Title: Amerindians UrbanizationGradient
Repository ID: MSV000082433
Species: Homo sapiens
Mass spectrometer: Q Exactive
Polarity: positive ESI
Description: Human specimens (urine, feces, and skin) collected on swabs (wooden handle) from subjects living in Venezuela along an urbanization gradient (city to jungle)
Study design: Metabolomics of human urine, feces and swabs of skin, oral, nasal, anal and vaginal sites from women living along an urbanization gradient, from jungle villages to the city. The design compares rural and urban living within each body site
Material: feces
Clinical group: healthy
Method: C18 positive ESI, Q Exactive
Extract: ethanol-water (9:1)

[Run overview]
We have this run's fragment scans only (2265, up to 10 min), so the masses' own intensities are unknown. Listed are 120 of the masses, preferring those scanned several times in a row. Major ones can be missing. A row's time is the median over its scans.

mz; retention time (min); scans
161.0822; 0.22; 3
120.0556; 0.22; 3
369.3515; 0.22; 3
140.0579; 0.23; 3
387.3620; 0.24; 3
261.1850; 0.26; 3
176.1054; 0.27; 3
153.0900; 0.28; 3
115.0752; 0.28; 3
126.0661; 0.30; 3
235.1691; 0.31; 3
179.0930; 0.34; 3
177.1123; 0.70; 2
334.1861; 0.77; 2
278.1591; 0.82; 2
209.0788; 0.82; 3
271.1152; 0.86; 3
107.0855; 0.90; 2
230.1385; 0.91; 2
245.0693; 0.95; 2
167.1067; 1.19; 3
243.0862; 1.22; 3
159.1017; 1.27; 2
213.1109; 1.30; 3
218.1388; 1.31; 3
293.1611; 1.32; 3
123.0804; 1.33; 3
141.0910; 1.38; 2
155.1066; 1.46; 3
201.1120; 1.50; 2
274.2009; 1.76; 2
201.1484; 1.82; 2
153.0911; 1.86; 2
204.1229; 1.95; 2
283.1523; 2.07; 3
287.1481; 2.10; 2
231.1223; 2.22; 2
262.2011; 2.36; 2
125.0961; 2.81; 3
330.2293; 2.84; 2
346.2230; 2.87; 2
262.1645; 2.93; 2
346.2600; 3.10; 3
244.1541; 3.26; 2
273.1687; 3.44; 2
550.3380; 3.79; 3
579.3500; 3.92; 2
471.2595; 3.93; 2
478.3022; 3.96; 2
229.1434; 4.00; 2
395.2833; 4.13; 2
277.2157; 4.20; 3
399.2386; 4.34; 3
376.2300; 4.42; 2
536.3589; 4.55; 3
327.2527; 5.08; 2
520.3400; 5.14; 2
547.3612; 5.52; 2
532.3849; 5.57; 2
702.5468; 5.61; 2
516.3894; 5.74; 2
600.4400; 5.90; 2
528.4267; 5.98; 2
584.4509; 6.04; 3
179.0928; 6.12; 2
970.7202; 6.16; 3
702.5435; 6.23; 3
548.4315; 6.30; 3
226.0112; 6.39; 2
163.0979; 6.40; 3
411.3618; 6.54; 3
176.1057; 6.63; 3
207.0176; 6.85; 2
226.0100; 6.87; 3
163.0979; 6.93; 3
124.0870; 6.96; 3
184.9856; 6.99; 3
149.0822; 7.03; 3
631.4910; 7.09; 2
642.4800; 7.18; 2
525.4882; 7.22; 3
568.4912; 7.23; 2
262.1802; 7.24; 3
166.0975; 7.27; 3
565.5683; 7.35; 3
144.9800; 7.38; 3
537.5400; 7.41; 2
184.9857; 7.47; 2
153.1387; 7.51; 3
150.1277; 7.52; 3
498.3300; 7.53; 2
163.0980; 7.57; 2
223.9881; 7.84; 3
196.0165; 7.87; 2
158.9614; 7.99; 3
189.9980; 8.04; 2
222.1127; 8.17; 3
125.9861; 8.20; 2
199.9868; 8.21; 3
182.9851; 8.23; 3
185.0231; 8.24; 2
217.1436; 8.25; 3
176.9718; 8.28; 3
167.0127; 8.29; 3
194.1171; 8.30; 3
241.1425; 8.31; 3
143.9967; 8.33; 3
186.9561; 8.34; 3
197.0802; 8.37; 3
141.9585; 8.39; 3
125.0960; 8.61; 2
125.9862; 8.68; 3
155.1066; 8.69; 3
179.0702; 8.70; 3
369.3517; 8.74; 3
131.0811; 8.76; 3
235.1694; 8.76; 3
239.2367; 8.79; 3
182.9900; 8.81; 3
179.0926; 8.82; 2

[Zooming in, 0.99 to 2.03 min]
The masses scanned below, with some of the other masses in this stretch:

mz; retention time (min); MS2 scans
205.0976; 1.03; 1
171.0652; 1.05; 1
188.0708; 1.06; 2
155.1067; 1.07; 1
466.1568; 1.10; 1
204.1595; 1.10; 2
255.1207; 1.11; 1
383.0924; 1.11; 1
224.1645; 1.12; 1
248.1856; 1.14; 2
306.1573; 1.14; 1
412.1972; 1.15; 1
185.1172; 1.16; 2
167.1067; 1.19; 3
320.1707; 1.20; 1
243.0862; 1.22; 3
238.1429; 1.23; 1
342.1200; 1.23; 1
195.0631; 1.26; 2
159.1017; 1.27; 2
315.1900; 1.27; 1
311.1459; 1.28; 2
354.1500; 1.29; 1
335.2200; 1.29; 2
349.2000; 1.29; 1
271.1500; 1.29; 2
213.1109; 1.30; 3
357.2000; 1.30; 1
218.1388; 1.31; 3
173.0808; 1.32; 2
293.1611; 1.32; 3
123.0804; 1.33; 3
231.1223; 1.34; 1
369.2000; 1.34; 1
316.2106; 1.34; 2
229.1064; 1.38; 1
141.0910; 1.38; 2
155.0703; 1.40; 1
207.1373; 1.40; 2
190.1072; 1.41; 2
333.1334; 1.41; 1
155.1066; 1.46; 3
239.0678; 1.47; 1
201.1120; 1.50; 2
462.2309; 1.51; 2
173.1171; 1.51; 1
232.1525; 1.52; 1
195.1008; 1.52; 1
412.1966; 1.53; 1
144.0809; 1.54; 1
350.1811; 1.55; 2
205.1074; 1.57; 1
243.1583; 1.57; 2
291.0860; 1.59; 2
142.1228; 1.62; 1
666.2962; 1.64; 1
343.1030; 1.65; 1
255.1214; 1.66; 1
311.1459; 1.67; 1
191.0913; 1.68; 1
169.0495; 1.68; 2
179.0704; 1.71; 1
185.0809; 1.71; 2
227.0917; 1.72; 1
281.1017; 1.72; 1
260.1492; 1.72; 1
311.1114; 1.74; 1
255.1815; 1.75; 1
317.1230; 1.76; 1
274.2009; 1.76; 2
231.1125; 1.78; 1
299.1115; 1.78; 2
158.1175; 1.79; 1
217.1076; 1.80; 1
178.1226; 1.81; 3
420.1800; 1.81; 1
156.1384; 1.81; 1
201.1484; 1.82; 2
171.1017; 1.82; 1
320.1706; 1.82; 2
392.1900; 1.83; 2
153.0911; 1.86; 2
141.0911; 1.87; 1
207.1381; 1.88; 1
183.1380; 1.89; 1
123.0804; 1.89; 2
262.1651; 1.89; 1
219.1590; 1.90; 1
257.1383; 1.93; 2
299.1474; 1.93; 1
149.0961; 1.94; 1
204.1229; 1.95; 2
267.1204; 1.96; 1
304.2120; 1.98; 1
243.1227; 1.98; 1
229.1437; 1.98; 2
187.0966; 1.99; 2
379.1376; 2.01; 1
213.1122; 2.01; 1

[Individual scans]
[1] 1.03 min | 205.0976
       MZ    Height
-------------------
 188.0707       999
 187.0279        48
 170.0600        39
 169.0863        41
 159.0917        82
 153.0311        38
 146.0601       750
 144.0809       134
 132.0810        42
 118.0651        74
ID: Neutral formula C11H12N2O2 ([M+H]+); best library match Tryptophan, SMILES c1(CC(N)C(=O)O)c[nH]c2ccccc12. Alternative with the same formula: O=C(O)CNCc1c[nH]c2ccccc12. (Organoheterocyclic compounds / Indoles and derivatives).
Peak assignments:
118.0651 = C8H8N+ loss of C3H5NO2
132.0810 = C9H10N+ loss of C2H3NO2
144.0809 = C10H10N+ loss of CH3NO2
146.0601 = C9H8NO+ loss of C2H5NO
159.0917 = C10H11N2+ loss of CH2O2
170.0600 = C11H8NO+ loss of H2O + NH3
188.0707 = C11H10NO2+ loss of NH3

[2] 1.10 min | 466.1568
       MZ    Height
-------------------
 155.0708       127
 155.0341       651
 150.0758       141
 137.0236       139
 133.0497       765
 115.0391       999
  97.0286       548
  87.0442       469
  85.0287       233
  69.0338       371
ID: Likely formula C18H24O13 ([M+NH4]+, ion C18H28NO13+). Estimated probability 0.98.
Candidates for C18H24O13 [M+NH4]+, with the chance of each:
O=C(OC1OC(COC2OCC(O)(CO)C2O)C(O)C(O)C1O)c1ccc(O)c(O)c1, p=0.13
O=C(O)c1ccc(O)c(OC2OC(COC3OCC(O)(CO)C3O)C(O)C(O)C2O)c1 (in silico), p=0.04
O=C(O)c1ccc(OC2OC(COC3OCC(O)(CO)C3O)C(O)C(O)C2O)c(O)c1 (in silico), p=0.04
not listed, p=0.79
Peak assignments:
69.0338 = C4H5O+
85.0287 = C4H5O2+
87.0442 = C4H7O2+
97.0286 = C5H5O2+
115.0391 = C5H7O3+
133.0497 = C5H9O4+
137.0236 = C7H5O3+
150.0758 = C5H12NO4+
155.0341 = C7H7O4+
155.0708 = C8H11O3+

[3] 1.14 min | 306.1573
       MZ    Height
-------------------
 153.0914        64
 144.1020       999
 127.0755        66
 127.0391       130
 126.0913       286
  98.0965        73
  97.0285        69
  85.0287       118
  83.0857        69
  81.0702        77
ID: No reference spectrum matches. Tentative formulas, best first: C12H25N3O4P+, score 0.09. Small ions: 144.1020 C7H14NO2+, 127.0755 C7H11O2+, 127.0391 C6H7O3+, 98.0965 C6H12N+, 97.0285 C5H5O2+, 85.0287 C4H5O2+, 83.0857 C6H11+, 81.0702 C6H9+.

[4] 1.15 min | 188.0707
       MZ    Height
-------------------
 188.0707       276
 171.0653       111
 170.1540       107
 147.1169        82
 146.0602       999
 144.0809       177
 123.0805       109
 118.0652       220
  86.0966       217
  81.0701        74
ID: Elutes with scan 1, and the two masses fit one molecule, C11H12N2O2, as [M+H]+ there and [M+H-NH3]+ here. The ion is then C11H10NO2+.
Peak assignments:
118.0652 = C8H8N+ loss of C3H2O2
144.0809 = C10H10N+ loss of CO2
146.0602 = C9H8NO+ loss of C2H2O
188.0707 = precursor

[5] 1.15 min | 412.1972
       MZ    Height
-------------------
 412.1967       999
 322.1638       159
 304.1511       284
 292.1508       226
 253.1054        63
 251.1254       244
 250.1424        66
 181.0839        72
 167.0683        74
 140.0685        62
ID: Best ion formula, uncertain: C20H30NO8+. Estimated probability 0.51.
Peak assignments:
322.1638 = C17H24NO5+ loss of C3H6O3
412.1967 = precursor

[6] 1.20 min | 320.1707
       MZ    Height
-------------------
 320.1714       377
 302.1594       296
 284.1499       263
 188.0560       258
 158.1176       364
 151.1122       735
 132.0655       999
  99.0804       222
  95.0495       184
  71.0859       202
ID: Ion formula C14H26NO7+; adduct and structure open. Estimated probability 0.97.
Peak assignments:
71.0859 = C5H11+
95.0495 = C6H7O+
99.0804 = C6H11O+
132.0655 = C5H10NO3+ loss of C9H16O4
151.1122 = C10H15O+ loss of C4H11NO6
158.1176 = C8H16NO2+ loss of C6H10O5
188.0560 = C7H10NO5+ loss of C7H16O2
284.1499 = C14H22NO5+ loss of 2 H2O
302.1594 = C14H24NO6+ loss of H2O
320.1714 = precursor

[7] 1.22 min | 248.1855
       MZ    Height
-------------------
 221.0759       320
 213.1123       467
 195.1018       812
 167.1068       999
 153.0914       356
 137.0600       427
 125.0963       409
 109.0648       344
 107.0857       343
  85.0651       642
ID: Ion formula C12H26NO4+; adduct and structure open. Estimated probability 0.98.
Peak assignments:
85.0651 = C5H9O+ loss of C7H17NO3
107.0857 = C8H11+
109.0648 = C7H9O+
153.0914 = C9H13O2+
167.1068 = C10H15O2+

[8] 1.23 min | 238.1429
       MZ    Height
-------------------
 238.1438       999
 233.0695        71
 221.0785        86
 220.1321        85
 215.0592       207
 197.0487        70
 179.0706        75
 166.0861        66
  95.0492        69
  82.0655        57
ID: Likely formula C13H19NO3 ([M+H]+, ion C13H20NO3+). A better scan would help confirm this. Estimated probability 0.81.
Peak assignments:
82.0655 = C5H8N+ loss of C8H12O3
95.0492 = C6H7O+ loss of C7H13NO2
166.0861 = C9H12NO2+ loss of C4H8O
179.0706 = C10H11O3+ loss of C3H9N
238.1438 = precursor

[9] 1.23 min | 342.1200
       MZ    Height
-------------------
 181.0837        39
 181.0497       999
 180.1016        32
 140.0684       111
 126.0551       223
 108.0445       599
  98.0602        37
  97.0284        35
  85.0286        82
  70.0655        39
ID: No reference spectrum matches. No formula scored well. Small ions: 126.0551 C6H8NO2+, 108.0445 C6H6NO+, 85.0286 C4H5O2+.

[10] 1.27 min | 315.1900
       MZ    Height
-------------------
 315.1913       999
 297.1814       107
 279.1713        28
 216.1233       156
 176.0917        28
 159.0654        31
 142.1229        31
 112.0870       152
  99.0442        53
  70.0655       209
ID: Likely formula C15H26N2O5 ([M+H]+, ion C15H27N2O5+). A better scan would help confirm this. Estimated probability 0.76.
Peak assignments:
70.0655 = C4H8N+
99.0442 = C5H7O2+
142.1229 = C8H16NO+ loss of C7H11NO4
159.0654 = C7H11O4+ loss of C8H16N2O
176.0917 = C7H14NO4+ loss of C8H13NO
216.1233 = C10H18NO4+ loss of C5H9NO
279.1713 = C15H23N2O3+ loss of 2 H2O
297.1814 = C15H25N2O4+ loss of H2O
315.1913 = precursor

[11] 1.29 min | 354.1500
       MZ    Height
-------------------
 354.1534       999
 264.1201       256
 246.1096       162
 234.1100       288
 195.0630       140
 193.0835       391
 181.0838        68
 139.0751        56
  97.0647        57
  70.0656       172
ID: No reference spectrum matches. No formula scored well. Small ions: 70.0656 C4H8N+.

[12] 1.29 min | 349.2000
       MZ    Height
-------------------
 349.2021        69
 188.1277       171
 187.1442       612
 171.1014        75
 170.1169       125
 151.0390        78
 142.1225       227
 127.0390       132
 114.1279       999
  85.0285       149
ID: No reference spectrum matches. No formula scored well. Small ions: 127.0390 C6H7O3+, 114.1279 C7H16N+, 85.0285 C4H5O2+.

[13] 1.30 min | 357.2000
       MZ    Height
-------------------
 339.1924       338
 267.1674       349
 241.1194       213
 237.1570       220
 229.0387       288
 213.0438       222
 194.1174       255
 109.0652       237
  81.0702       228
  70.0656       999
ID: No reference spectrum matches. No formula scored well. Small ions: 109.0652 C7H9O+, 81.0702 C6H9+, 70.0656 C4H8N+.

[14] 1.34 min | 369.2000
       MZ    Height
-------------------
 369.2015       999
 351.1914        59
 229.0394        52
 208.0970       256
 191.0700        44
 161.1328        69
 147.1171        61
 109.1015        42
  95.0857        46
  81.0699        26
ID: Likely formula C18H28N2O6 ([M+H]+, ion C18H29N2O6+). A better scan would help confirm this. Estimated probability 0.75.
Candidates for C18H28N2O6 [M+H]+, with the chance of each:
O=C(Cc1ccccc1)NCCCCNCC(=O)C(O)C(O)C(O)CO (in silico), p=0.14
not listed, p=0.86
Peak assignments:
81.0699 = C6H9+
95.0857 = C7H11+
109.1015 = C8H13+
147.1171 = C11H15+
161.1328 = C12H17+
191.0700 = C11H11O3+ loss of C7H18N2O3
208.0970 = C11H14NO3+ loss of C7H15NO3
351.1914 = C18H27N2O5+ loss of H2O
369.2015 = precursor

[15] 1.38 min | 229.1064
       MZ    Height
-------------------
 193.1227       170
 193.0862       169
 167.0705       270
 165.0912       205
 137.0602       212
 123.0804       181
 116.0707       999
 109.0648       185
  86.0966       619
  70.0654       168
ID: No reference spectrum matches. No formula scored well. Neutral losses: 2 H2O to 193.0862, CH2O2 + H2O to 165.0912. Small ions: 109.0648 C7H9O+, 86.0966 C5H12N+, 70.0654 C4H8N+.

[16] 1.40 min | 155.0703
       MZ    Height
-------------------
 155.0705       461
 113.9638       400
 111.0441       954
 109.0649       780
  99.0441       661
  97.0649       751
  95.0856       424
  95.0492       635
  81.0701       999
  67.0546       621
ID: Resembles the [M+H]+ spectrum of 2-(hydroxymethyl)benzoic acid (O=C(O)c1ccccc1CO, m/z 153.0546); the precursor differs by +H2. Formula C8H10O3, [M+H]+. The scaffold is a hypothesis.
Peak assignments:
67.0546 = C5H7+ loss of C3H4O3
81.0701 = C6H9+ loss of C2H2O3
95.0492 = C6H7O+ loss of C2H4O2
97.0649 = C6H9O+ loss of C2H2O2
99.0441 = C5H7O2+ loss of C3H4O
109.0649 = C7H9O+ loss of CH2O2
111.0441 = C6H7O2+ loss of C2H4O
155.0705 = precursor

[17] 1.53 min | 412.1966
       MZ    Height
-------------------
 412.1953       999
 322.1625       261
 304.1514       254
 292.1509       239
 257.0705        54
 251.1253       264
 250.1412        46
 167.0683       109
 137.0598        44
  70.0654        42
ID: Best ion formula, uncertain: C20H30NO8+. Estimated probability 0.51.
Peak assignments:
70.0654 = C4H8N+
137.0598 = C8H9O2+
412.1953 = precursor

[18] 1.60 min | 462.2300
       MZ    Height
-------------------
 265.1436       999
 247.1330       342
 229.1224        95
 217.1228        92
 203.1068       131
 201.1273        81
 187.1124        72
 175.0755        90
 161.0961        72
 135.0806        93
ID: [M+NH4]+ of C21H32O10; a weak lead is dihydrophaseic acid 4-O-glucoside, CC(C=CC1(O)C2(C)COC1(C)CC(OC1OC(CO)C(O)C(O)C1O)C2)=CC(=O)O or something close to it. Estimated probability 0.67. Class: Prenol lipids.
Candidates for C21H32O10 [M+NH4]+, with the chance of each:
dihydrophaseic acid 4-O-glucoside, CC(C=CC1(O)C2(C)COC1(C)CC(OC1OC(CO)C(O)C(O)C1O)C2)=CC(=O)O, p=0.43
CC1C2(OC3OC(CO)C(O)C(O)C3O)CC34CC(=O)OC3(CC(O)C4C)C1(C)CO2, p=0.11
not listed, p=0.46
Peak assignments:
135.0806 = C9H11O+
161.0961 = C11H13O+
175.0755 = C11H11O2+
187.1124 = C13H15O+
201.1273 = C14H17O+
203.1068 = C13H15O2+
217.1228 = C14H17O2+
229.1224 = C15H17O2+
247.1330 = C15H19O3+
265.1436 = C15H21O4+ loss of C6H15NO6

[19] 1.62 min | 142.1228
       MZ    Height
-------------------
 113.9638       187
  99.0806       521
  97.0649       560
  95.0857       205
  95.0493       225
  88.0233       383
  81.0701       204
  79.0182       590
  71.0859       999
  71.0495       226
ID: Ion formula C8H16NO+; adduct and structure open. May be an in-source fragment. Estimated probability 0.99.
Peak assignments:
71.0495 = C4H7O+ loss of C4H9N
71.0859 = C5H11+ loss of C3H5NO
81.0701 = C6H9+ loss of C2H7NO
95.0857 = C7H11+ loss of CH5NO
97.0649 = C6H9O+ loss of C2H7N
99.0806 = C6H11O+ loss of C2H5N

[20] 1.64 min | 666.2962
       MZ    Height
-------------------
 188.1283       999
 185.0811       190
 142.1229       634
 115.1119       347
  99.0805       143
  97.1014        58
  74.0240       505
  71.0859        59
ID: Level 4: C29H48NO16+.
Peak assignments:
71.0859 = C5H11+
97.1014 = C7H13+
99.0805 = C6H11O+
115.1119 = C7H15O+
185.0811 = C9H13O4+
188.1283 = C9H18NO3+

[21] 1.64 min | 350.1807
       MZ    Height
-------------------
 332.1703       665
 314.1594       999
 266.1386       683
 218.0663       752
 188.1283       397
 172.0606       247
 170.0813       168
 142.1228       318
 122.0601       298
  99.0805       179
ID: Likely formula C15H27NO8 ([M+H]+, ion C15H28NO8+). Estimated probability 0.97.
Peak assignments:
99.0805 = C6H11O+
122.0601 = C7H8NO+
142.1228 = C8H16NO+
170.0813 = C8H12NO3+ loss of C7H16O5
172.0606 = C7H10NO4+ loss of C8H18O4
188.1283 = C9H18NO3+ loss of C6H10O5
218.0663 = C8H12NO6+ loss of C7H16O2
266.1386 = C14H20NO4+
314.1594 = C15H24NO6+ loss of 2 H2O
332.1703 = C15H26NO7+ loss of H2O

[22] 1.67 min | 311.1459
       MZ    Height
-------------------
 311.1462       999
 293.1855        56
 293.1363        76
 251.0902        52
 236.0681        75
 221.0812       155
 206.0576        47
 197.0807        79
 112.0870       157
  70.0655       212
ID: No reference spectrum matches. Tentative formulas, best first: C12H19N6O4+, score 0.17. Neutral losses: H2O to 293.1363. Small ions: 112.0870 C5H10N3+, 70.0655 C4H8N+.

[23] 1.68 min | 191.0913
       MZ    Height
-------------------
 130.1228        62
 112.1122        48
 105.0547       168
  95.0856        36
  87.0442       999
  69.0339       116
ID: Ion formula C8H15O5+; adduct and structure open. This ion alone may not settle the call. Estimated probability 0.96.
Peak assignments:
69.0339 = C4H5O+ loss of C4H10O4
87.0442 = C4H7O2+ loss of C4H8O3
105.0547 = C4H9O3+ loss of C4H6O2

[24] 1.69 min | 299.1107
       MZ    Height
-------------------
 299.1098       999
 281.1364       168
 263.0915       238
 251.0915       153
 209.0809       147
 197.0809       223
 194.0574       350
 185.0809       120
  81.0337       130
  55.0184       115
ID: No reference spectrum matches. Tentative formulas, best first: C8H20N4O6P+, score 0.32. Small ions: 81.0337 C5H5O+, 55.0184 C3H3O+.

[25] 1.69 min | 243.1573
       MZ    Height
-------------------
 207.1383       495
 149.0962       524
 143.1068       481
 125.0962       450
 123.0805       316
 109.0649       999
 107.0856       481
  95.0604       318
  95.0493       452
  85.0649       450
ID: Likely formula C13H22O4 ([M+H]+, ion C13H23O4+). Estimated probability 0.78.
Peak assignments:
85.0649 = C5H9O+ loss of C8H14O3
95.0493 = C6H7O+ loss of C7H16O3
107.0856 = C8H11+ loss of C5H12O4
109.0649 = C7H9O+ loss of C6H14O3
143.1068 = C8H15O2+ loss of C5H8O2
149.0962 = C10H13O+
207.1383 = C13H19O2+ loss of 2 H2O

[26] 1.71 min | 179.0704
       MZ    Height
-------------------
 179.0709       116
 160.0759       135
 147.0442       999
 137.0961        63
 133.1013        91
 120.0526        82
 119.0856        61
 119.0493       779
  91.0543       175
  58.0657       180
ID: Ion formula C10H11O3+; adduct and structure open. Estimated probability 1.00. Class: Cinnamic acids and derivatives.
Peak assignments:
91.0543 = C7H7+ loss of C3H4O3
119.0493 = C8H7O+ loss of C2H4O2
147.0442 = C9H7O2+ loss of CH4O
179.0709 = precursor

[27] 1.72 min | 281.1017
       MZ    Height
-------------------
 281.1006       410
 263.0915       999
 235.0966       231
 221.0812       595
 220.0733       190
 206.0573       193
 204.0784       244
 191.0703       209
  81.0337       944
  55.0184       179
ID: Ion formula C14H17O6+; adduct and structure open. Estimated probability 0.99.
Peak assignments:
55.0184 = C3H3O+
81.0337 = C5H5O+
191.0703 = C11H11O3+ loss of C3H6O3
204.0784 = C12H12O3+•
206.0573 = C11H10O4+•
220.0733 = C12H12O4+•
221.0812 = C12H13O4+ loss of C2H4O2
235.0966 = C13H15O4+ loss of CH2O2
263.0915 = C14H15O5+ loss of H2O
281.1006 = precursor

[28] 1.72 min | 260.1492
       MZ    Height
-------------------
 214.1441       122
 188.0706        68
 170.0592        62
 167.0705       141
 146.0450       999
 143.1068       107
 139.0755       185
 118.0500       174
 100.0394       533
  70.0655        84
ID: Likely formula C12H21NO5 ([M+H]+, ion C12H22NO5+). Estimated probability 0.89. Class: Carboxylic acids and derivatives.
Peak assignments:
70.0655 = C4H8N+ loss of C8H14O5
100.0394 = C4H6NO2+ loss of C8H16O3
118.0500 = C4H8NO3+ loss of C8H14O2
139.0755 = C8H11O2+ loss of C4H11NO3
143.1068 = C8H15O2+ loss of C4H7NO3
146.0450 = C5H8NO4+ loss of C7H14O
167.0705 = C9H11O3+
214.1441 = C11H20NO3+ loss of CH2O2

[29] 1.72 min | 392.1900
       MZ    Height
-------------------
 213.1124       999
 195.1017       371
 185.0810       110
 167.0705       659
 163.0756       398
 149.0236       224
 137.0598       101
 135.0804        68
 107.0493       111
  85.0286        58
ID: [M+NH4]+ of C17H26O9; a weak lead is Dihydrosyringin, COc1cc(CCCO)cc(OC)c1OC1OC(CO)C(O)C(O)C1O or something close to it. Estimated probability 0.62. Class: Organooxygen compounds.
Peak assignments:
85.0286 = C4H5O2+
107.0493 = C7H7O+
135.0804 = C9H11O+
137.0598 = C8H9O2+
149.0236 = C8H5O3+
163.0756 = C10H11O2+
167.0705 = C9H11O3+
185.0810 = C9H13O4+
195.1017 = C11H15O3+ loss of C6H15NO6
213.1124 = C11H17O4+ loss of C6H13NO5

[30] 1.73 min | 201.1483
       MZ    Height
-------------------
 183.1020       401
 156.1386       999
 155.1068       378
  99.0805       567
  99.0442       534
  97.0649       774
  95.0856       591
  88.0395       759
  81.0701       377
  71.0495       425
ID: Likely formula C11H20O3 ([M+H]+, ion C11H21O3+). Estimated probability 0.86.
Peak assignments:
71.0495 = C4H7O+ loss of C7H14O2
81.0701 = C6H9+ loss of C5H12O3
95.0856 = C7H11+ loss of C4H10O3
97.0649 = C6H9O+ loss of C5H12O2
99.0442 = C5H7O2+ loss of C6H14O
99.0805 = C6H11O+ loss of C5H10O2
155.1068 = C9H15O2+ loss of C2H6O

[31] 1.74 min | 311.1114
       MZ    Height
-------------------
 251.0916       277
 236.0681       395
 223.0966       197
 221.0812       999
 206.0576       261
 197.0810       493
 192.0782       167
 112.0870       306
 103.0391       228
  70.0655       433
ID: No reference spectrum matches. Tentative formulas, best first: C9H20N4O6P+, score 0.23. Neutral losses: C2H4O2 to 251.0916. Small ions: 112.0870 C5H10N3+, 103.0391 C4H7O3+, 70.0655 C4H8N+.

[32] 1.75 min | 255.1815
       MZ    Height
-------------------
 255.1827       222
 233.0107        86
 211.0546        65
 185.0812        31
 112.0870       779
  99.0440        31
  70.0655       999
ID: Best ion formula, uncertain: C12H23N4O2+. Estimated probability 0.64.
Peak assignments:
70.0655 = C4H8N+ loss of C8H15N3O2
112.0870 = C5H10N3+ loss of C7H13NO2
255.1827 = precursor

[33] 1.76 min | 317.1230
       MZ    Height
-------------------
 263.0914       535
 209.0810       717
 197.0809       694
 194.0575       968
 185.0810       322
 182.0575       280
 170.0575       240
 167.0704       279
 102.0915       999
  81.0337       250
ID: Likely formula C14H20O8 ([M+H]+, ion C14H21O8+). Estimated probability 0.94.
Peak assignments:
81.0337 = C5H5O+
167.0704 = C9H11O3+ loss of C5H10O5
170.0575 = C8H10O4+•
182.0575 = C9H10O4+•
185.0810 = C9H13O4+ loss of C5H8O4
194.0575 = C10H10O4+•
197.0809 = C10H13O4+ loss of C4H8O4
209.0810 = C11H13O4+ loss of C3H8O4
263.0914 = C14H15O5+ loss of 3 H2O

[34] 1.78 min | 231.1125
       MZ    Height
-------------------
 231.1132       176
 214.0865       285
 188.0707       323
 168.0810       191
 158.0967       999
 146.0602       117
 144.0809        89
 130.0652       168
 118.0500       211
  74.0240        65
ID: Tentative: Tetrahydroharman-3-carboxylic acid (C13H14N2O2, [M+H]+), CC1NC(C(=O)O)Cc2c1[nH]c1ccccc21, or a close isomer. Belongs to Alkaloids and derivatives / Harmala alkaloids.
Peak assignments:
74.0240 = C2H4NO2+ loss of C11H11N
130.0652 = C9H8N+ loss of C4H7NO2
144.0809 = C10H10N+ loss of C3H5NO2
146.0602 = C9H8NO+ loss of C4H7NO
158.0967 = C11H12N+ loss of C2H3NO2
168.0810 = C12H10N+ loss of CH5NO2
188.0707 = C11H10NO2+ loss of C2H5N
214.0865 = C13H12NO2+ loss of NH3
231.1132 = precursor

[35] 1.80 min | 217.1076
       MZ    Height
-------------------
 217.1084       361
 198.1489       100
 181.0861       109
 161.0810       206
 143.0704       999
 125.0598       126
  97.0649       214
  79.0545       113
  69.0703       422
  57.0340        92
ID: Best ion formula, uncertain: C10H17O5+. Estimated probability 0.59.
Peak assignments:
57.0340 = C3H5O+ loss of C7H12O4
69.0703 = C5H9+ loss of C5H8O5
79.0545 = C6H7+ loss of C4H10O5
97.0649 = C6H9O+ loss of C4H8O4
125.0598 = C7H9O2+ loss of C3H8O3
143.0704 = C7H11O3+ loss of C3H6O2
161.0810 = C7H13O4+ loss of C3H4O
181.0861 = C10H13O3+ loss of 2 H2O
217.1084 = precursor

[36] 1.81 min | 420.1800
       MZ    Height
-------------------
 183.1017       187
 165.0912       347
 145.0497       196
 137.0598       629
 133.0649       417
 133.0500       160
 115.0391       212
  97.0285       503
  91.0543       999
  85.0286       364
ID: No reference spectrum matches. Tentative formulas, best first: C25H26NO5+, score 0.71; C17H30N3O7S+, score 0.22. Top candidate: [M+H]+ of C25H25NO5. Assuming C25H26NO5+: peaks explained: 183.1017 C10H15O3+, 165.0912 C10H13O2+, 145.0497 C6H9O4+, 137.0598 C8H9O2+, 133.0649 C9H9O+, 133.0500 C5H9O4+, 115.0391 C5H7O3+, 97.0285 C5H5O2+, 91.0543 C7H7+, 85.0286 C4H5O2+.

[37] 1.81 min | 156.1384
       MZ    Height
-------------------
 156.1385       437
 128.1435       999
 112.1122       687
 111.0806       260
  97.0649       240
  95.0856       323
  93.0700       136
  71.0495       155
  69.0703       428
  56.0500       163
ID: Ion formula C9H18NO+; adduct and structure open. Estimated probability 0.98.
Peak assignments:
56.0500 = C3H6N+ loss of C6H12O
69.0703 = C5H9+ loss of C4H9NO
71.0495 = C4H7O+ loss of C5H11N
93.0700 = C7H9+
95.0856 = C7H11+ loss of C2H7NO
97.0649 = C6H9O+ loss of C3H9N
111.0806 = C7H11O+ loss of C2H7N
112.1122 = C7H14N+ loss of C2H4O
128.1435 = C8H18N+ loss of CO
156.1385 = precursor

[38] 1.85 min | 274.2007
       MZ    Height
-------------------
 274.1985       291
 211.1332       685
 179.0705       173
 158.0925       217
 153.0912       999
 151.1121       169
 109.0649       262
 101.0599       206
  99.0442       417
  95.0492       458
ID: Best ion formula, uncertain: C14H28NO4+. A better scan would help confirm this. Estimated probability 0.88.
Peak assignments:
95.0492 = C6H7O+
99.0442 = C5H7O2+ loss of C9H21NO2
101.0599 = C5H9O2+ loss of C9H19NO2
109.0649 = C7H9O+
211.1332 = C12H19O3+
274.1985 = precursor

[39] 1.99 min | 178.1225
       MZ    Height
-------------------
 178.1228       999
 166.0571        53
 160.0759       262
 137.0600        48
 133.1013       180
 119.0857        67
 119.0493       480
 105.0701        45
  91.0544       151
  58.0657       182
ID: Likely formula C11H16NO ([M]+, ion C11H16NO+). Estimated probability 0.74.
Candidates for C11H16NO [M]+, with the chance of each:
(2-formylphenyl)methyl-trimethylazanium, C[N+](C)(C)Cc1ccccc1C=O, p=0.19
(3-formylphenyl)methyl-trimethylazanium, C[N+](C)(C)Cc1cccc(C=O)c1, p=0.05
trimethyl(phenacyl)azanium, C[N+](C)(C)CC(=O)c1ccccc1, p=0.03
not listed, p=0.73
Peak assignments:
58.0657 = C3H8N+ loss of C8H8O
91.0544 = C7H7+ loss of C4H9NO
105.0701 = C8H9+ loss of C3H7NO
119.0493 = C8H7O+ loss of C3H9N
119.0857 = C9H11+ loss of C2H5NO
178.1228 = precursor

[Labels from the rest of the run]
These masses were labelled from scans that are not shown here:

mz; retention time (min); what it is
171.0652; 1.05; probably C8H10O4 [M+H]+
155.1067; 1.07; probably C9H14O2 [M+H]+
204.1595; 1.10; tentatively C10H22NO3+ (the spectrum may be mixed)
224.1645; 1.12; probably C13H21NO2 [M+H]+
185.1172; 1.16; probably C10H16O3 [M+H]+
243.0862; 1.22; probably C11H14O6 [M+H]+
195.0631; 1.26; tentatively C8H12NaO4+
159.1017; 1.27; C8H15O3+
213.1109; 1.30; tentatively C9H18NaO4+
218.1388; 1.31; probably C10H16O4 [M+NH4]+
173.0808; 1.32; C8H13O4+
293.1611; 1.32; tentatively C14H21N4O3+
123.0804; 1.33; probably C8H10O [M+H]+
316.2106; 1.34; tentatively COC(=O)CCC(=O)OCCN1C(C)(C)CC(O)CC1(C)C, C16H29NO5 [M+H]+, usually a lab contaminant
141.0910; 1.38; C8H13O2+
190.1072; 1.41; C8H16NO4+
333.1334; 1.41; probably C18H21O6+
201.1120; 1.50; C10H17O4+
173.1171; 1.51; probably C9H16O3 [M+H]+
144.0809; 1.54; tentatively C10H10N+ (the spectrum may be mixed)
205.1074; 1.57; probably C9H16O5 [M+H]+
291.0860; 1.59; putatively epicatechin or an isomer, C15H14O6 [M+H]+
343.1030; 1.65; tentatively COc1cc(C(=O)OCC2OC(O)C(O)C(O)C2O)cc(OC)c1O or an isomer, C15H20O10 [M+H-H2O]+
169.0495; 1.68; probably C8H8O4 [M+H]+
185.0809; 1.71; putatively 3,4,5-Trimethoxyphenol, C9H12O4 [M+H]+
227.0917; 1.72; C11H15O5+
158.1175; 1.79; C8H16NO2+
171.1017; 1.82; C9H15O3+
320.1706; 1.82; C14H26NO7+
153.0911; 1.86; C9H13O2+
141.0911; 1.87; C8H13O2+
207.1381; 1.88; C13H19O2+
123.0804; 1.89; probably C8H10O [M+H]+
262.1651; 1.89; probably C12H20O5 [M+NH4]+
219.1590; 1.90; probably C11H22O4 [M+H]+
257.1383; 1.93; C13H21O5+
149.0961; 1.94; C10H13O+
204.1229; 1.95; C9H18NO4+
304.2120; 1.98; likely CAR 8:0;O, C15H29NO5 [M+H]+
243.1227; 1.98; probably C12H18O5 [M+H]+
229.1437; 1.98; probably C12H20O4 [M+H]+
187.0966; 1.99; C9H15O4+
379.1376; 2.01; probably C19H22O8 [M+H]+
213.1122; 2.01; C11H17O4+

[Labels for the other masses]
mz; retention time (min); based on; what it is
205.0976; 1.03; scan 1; putatively Tryptophan or an isomer, C11H12N2O2 [M+H]+
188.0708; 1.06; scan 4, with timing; probably [M+H-NH3]+ of the molecule that gives 205.0976 (putatively Tryptophan or an isomer)
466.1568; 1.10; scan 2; probably C18H24O13 [M+NH4]+
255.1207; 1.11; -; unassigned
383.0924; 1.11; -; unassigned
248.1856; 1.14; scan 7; C12H26NO4+
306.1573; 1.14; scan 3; unassigned
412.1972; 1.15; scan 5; tentatively C20H30NO8+
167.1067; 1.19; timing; probably [M+H-H2O]+ of the molecule that gives 185.1172 (C10H16O3)
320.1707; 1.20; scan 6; C14H26NO7+
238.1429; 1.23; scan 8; probably C13H19NO3 [M+H]+
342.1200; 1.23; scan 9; unassigned
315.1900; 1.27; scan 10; probably C15H26N2O5 [M+H]+
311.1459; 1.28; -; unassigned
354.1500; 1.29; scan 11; unassigned
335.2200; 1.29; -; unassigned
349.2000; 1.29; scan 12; unassigned
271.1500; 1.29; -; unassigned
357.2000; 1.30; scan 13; unassigned
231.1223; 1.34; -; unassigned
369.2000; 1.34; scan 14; probably C18H28N2O6 [M+H]+
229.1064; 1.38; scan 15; unassigned
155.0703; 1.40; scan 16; probably C8H10O3 [M+H]+
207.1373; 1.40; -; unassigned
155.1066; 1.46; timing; probably [M+H-H2O]+ of the molecule that gives 173.1171 (C9H16O3)
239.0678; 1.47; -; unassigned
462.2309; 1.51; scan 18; tentatively dihydrophaseic acid 4-O-glucoside or an isomer, C21H32O10 [M+NH4]+
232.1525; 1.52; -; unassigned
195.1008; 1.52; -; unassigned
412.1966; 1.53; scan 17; tentatively C20H30NO8+
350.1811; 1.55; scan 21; probably C15H27NO8 [M+H]+
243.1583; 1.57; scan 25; probably C13H22O4 [M+H]+
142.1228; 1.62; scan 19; C8H16NO+
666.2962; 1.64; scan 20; C29H48NO16+
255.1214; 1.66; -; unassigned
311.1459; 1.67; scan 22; unassigned
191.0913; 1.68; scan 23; probably C8H15O5+
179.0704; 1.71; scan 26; C10H11O3+
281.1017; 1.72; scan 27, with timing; probably [M+H-2H2O]+ of the molecule that gives 317.1230 (C14H20O8)
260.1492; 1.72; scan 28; probably C12H21NO5 [M+H]+
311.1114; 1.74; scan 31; unassigned
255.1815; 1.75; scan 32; tentatively C12H23N4O2+
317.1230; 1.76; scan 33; probably C14H20O8 [M+H]+
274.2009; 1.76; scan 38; tentatively C14H28NO4+
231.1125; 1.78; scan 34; tentatively Tetrahydroharman-3-carboxylic acid or an isomer, C13H14N2O2 [M+H]+
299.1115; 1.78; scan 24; unassigned
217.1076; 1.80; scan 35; tentatively C10H17O5+
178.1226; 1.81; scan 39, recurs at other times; probably C11H16NO [M]+ (perhaps background, or a peak's tail)
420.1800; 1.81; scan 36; unassigned
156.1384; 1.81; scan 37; C9H18NO+
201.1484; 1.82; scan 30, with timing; probably [M+H-H2O]+ of the molecule that gives 219.1590 (C11H22O4)
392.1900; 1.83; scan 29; tentatively Dihydrosyringin or an isomer, C17H26O9 [M+NH4]+
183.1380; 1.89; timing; probably [M+H-2H2O]+ of the molecule that gives 219.1590 (C11H22O4)
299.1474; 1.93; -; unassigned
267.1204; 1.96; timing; probably [M+Na]+ of the molecule that gives 262.1651 (C12H20O5)

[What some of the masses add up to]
- At 1.03 min, 2 masses probably come from one molecule, putatively Tryptophan or an isomer (C11H12N2O2): 205.0976 [M+H]+ and 188.0708 [M+H-NH3]+.
- At 1.16 min, 2 masses probably come from one molecule, C10H16O3: 185.1172 [M+H]+ and 167.1067 [M+H-H2O]+.
- At 1.51 min, 2 masses probably come from one molecule, C9H16O3: 173.1171 [M+H]+ and 155.1066 [M+H-H2O]+.
- At 1.76 min, 2 masses probably come from one molecule, C14H20O8: 317.1230 [M+H]+ and 281.1017 [M+H-2H2O]+.
- At 1.89 min, 2 masses probably come from one molecule, C12H20O5: 262.1651 [M+NH4]+ and 267.1204 [M+Na]+.
- At 1.90 min, 3 masses probably come from one molecule, C11H22O4: 219.1590 [M+H]+, 201.1484 [M+H-H2O]+ and 183.1380 [M+H-2H2O]+.